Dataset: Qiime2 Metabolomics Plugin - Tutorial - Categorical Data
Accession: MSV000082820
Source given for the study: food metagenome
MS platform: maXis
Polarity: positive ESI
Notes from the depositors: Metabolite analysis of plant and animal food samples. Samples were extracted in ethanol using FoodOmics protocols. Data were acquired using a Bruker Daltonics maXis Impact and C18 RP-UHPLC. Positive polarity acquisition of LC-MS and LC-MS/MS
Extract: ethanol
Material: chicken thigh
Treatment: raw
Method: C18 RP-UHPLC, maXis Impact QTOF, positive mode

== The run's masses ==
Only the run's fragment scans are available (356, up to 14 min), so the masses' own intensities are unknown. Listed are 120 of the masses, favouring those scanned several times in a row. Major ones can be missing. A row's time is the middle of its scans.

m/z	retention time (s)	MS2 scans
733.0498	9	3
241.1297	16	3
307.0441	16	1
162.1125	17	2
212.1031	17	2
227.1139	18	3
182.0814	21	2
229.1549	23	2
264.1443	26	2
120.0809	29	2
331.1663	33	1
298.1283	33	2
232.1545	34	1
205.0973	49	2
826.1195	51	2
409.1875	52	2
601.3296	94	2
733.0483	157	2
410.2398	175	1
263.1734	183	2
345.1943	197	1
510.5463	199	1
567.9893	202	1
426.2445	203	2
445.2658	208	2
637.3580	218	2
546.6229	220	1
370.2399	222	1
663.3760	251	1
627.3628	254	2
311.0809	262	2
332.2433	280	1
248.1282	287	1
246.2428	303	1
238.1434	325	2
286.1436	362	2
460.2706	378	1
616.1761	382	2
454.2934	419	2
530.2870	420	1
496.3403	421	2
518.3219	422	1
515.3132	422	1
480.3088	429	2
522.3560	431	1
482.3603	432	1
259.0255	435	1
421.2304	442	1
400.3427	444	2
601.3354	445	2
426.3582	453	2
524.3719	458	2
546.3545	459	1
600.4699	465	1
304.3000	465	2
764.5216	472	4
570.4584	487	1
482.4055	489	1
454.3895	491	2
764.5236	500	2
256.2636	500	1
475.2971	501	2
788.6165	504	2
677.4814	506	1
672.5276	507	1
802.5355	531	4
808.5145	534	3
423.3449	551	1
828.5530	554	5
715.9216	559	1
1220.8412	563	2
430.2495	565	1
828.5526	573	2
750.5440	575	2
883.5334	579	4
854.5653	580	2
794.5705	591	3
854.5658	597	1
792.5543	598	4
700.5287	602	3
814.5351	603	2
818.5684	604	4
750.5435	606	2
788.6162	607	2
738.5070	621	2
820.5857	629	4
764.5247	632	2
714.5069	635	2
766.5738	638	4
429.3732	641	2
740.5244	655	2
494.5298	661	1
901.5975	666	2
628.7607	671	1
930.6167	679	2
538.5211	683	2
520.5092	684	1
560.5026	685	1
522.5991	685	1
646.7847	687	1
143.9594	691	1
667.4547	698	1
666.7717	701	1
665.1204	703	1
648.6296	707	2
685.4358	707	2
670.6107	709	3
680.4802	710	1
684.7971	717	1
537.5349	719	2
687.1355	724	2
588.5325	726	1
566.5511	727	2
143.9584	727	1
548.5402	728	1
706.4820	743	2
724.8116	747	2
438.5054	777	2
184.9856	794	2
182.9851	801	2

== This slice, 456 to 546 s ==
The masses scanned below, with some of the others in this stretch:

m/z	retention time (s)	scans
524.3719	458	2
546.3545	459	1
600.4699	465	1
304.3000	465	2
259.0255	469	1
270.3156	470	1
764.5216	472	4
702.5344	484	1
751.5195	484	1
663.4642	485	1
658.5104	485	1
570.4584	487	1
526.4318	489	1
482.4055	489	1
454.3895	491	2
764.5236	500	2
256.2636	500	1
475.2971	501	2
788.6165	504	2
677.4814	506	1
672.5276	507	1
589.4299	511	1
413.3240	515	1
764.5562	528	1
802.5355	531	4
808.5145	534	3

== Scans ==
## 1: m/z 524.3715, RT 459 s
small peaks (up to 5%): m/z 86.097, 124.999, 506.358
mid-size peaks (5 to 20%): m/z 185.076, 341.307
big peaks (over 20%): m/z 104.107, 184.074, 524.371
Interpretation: [M+H]+ of LPC 18:0, C26H54NO7P (rule-based lipid annotation).

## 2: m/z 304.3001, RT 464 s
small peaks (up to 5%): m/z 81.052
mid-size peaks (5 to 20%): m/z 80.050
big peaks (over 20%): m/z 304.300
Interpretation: Cetylpyridinium, CCCCCCCCCCCCCCCC[n+]1ccccc1 or a close isomer (C21H38N, [M]+). Estimated probability 0.91.

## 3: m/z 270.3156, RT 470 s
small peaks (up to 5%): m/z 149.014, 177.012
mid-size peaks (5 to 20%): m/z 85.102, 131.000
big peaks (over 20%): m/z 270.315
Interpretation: The ion is C18H40N+.

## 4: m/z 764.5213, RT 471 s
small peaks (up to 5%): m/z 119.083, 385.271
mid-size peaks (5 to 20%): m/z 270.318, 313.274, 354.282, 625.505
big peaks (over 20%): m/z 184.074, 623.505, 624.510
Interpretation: The ion is C43H75NO8P+. Estimated probability 0.99. Class: Glycerophospholipids.

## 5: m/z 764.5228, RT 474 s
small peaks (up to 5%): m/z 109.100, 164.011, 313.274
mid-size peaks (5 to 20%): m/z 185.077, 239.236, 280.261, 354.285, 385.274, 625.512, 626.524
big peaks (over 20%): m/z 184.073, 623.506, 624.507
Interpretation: The ion is C43H75NO8P+. Estimated probability 0.99.

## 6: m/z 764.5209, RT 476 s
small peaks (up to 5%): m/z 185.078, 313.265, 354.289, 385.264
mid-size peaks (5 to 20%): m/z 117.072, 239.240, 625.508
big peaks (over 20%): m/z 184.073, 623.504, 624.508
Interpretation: The ion is C43H75NO8P+. Estimated probability 0.99.

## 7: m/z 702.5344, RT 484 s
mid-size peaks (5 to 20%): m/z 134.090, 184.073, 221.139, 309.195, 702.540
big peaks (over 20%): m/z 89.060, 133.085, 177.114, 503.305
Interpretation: Best ion formula, uncertain: C35H76NO12+. Estimated probability 0.63.

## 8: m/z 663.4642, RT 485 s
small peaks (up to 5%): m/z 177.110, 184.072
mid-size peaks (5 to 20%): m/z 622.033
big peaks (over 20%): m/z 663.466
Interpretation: Best ion formula, uncertain: C33H68NaO11+. This ion alone may not settle the call.

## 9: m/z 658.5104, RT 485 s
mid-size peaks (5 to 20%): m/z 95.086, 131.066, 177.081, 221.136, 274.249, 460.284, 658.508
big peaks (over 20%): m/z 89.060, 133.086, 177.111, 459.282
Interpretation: Ion C33H72NO11+, likely [M+NH4]+ of C33H68O11; structure open. Estimated probability 0.91.
Candidates for C33H68O11 [M+NH4]+, with the chance of each: CCCCCCCCCCCC(C)OCCOCCOCCOCCOCCOCCOCCOCCOCCOCCO 0.13 | C13-Alcohol-10-ethoxylate, CCCCCCCCCCCCCOCCOCCOCCOCCOCCOCCOCCOCCOCCOCCO 0.11 | not listed 0.76

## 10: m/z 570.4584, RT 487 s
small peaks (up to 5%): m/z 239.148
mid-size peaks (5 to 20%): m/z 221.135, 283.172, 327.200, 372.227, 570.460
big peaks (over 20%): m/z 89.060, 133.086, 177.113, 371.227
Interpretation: Ion C29H64NO9+, likely [M+NH4]+ of C29H60O9; structure open. Estimated probability 0.94.
Candidates for C29H60O9 [M+NH4]+, with the chance of each: CCCCCCCCCCCC(C)OCCOCCOCCOCCOCCOCCOCCOCCO 0.26 | CCCCCCCCCCCCCOCCOCCOCCOCCOCCOCCOCCOCCO 0.14 | CCCCCCCCCCC(CC)OCCOCCOCCOCCOCCOCCOCCOCCO (in silico) 0.04 | CCCCCCC(CCCCCC)OCCOCCOCCOCCOCCOCCOCCOCCO (in silico) 0.03 | not listed 0.53

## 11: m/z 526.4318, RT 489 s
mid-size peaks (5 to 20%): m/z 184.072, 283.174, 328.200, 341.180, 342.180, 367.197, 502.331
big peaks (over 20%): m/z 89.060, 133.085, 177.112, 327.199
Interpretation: Ion C27H60NO8+, likely [M+NH4]+ of C27H56O8; structure open. Estimated probability 0.96. Class: Organooxygen compounds.
Candidates for C27H56O8 [M+NH4]+, with the chance of each: CCCCCCCCCCCCCOCCOCCOCCOCCOCCOCCOCCO 0.19 | CCCCCCCCCCCC(C)OCCOCCOCCOCCOCCOCCOCCO (in silico) 0.10 | not listed 0.71

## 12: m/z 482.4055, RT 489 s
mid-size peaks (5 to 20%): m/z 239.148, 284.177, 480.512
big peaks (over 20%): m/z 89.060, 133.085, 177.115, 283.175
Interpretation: The ion is C25H56NO7+. Estimated probability 0.98.

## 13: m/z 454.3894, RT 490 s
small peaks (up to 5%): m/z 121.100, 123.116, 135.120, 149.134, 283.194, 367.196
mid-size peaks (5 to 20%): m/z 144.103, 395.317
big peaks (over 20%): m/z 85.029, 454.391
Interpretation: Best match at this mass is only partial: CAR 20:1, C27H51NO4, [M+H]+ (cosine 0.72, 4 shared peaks). Ranked ion formulas (unconfirmed): C27H52NO4+ 0.52. If right, neutral C27H51NO4, [M+H]+. By mass alone: 85.029 C4H5O2+.

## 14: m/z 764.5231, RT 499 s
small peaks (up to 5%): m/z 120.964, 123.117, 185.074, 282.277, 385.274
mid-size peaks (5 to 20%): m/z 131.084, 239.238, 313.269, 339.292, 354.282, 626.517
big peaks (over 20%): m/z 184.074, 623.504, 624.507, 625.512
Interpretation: The ion is C43H75NO8P+. Estimated probability 0.99. Class: Glycerophospholipids.

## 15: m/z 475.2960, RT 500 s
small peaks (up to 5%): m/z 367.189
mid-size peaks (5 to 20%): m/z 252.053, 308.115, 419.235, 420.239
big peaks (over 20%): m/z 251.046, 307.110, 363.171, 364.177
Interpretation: Ion C28H44O4P+, likely [M+H]+ of C28H43O4P; structure open. Estimated probability 0.90. Class: Organic phosphoric acids and derivatives.

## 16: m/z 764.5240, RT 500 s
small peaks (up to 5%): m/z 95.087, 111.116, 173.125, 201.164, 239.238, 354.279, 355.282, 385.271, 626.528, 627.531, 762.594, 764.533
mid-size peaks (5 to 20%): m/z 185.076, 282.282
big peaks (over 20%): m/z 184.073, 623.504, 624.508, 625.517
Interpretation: The ion is C43H75NO8P+. Estimated probability 0.99.

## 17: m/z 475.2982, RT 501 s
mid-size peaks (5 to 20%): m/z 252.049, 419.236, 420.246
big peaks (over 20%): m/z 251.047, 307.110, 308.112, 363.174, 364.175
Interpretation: Ion C28H44O4P+, likely [M+H]+ of C28H43O4P; structure open. Estimated probability 0.90.

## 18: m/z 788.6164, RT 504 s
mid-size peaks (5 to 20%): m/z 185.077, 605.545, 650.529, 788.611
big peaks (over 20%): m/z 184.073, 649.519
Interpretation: phosphatidylcholine; PC 36:1; C44H86NO8P; [M+H]+.

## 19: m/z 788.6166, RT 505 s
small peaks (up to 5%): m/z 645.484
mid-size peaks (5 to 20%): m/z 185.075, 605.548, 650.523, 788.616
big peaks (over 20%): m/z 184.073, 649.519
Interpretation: PC 36:1, C44H86NO8P, [M+H]+; phosphatidylcholine by its class-specific fragments. Only the total of carbons and double bonds is known.

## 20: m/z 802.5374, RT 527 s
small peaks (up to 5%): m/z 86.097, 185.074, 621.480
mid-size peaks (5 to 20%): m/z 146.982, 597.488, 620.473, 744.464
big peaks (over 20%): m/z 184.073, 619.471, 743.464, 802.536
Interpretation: The ion is C44H78NNaO8P+. Estimated probability 0.94. Class: Glycerophospholipids.

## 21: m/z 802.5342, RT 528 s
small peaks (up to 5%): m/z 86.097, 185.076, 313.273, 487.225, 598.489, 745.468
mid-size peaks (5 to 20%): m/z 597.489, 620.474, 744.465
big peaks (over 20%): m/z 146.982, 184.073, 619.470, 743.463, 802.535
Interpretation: The ion is C44H78NNaO8P+. Estimated probability 0.94.

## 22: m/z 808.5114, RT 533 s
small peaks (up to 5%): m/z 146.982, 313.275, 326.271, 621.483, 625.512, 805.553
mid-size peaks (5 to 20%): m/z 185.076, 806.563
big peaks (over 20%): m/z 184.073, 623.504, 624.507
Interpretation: Ion C44H75NO10P+, likely [M+H]+ of C44H74NO10P; structure open. Estimated probability 0.97.

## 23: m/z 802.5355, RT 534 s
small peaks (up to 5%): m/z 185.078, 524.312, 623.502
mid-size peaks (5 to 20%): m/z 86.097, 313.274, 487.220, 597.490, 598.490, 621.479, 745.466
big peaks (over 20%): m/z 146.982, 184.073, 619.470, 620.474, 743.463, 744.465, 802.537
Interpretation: [M+Na]+ of PC 36:5, C44H78NO8P. Estimated probability 0.96.

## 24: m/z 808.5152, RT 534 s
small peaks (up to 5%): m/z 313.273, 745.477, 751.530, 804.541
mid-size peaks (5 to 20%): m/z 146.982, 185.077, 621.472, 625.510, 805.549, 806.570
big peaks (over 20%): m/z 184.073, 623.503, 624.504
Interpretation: Ion C44H75NO10P+, likely [M+H]+ of C44H74NO10P; structure open. Estimated probability 0.96. Class: Glycerophospholipids.

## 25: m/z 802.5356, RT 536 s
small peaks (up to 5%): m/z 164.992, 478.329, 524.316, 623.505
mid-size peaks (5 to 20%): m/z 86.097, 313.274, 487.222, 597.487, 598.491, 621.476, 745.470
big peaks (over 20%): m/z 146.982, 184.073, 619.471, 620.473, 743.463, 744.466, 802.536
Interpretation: [M+Na]+ of PC 36:5, C44H78NO8P. Estimated probability 0.96.

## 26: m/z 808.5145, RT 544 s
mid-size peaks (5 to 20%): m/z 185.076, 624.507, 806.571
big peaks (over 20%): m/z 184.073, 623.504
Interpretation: Ion C44H75NO10P+, likely [M+H]+ of C44H74NO10P; structure open. Estimated probability 0.98.

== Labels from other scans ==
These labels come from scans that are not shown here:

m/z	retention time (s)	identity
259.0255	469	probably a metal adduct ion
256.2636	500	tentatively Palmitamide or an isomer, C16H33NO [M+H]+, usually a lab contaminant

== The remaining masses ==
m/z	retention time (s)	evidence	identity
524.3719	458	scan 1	LPC 18:0, C26H54NO7P [M+H]+
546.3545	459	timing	probably [M+Na]+ of the molecule that gives 524.3719 (LPC 18:0)
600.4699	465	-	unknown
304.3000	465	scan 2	Cetylpyridinium or an isomer, C21H38N [M]+, usually a lab contaminant
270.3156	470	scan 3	probably C18H40N+
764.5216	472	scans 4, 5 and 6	C43H75NO8P+
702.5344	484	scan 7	tentatively C35H76NO12+
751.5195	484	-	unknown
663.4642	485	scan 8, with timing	probably [M+Na]+ of the molecule that gives 658.5104 (C33H68O11)
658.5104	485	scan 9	probably C33H68O11 [M+NH4]+
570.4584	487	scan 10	probably C29H60O9 [M+NH4]+
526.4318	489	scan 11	probably C27H56O8 [M+NH4]+
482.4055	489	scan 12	C25H56NO7+
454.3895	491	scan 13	unknown
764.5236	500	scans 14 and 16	C43H75NO8P+
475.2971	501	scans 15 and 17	probably C28H43O4P [M+H]+
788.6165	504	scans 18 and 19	PC 36:1, C44H86NO8P [M+H]+
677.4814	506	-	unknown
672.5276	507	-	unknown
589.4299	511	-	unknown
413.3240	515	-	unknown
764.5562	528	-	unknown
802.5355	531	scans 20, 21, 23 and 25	PC 36:5, C44H78NO8P [M+Na]+
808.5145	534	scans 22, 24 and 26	probably C44H74NO10P [M+H]+

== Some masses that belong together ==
- At 458 s, 2 masses probably come from one molecule, LPC 18:0 (C26H54NO7P): 524.3719 [M+H]+ and 546.3545 [M+Na]+.
- At 485 s, 2 masses probably come from one molecule, C33H68O11: 658.5104 [M+NH4]+ and 663.4642 [M+Na]+.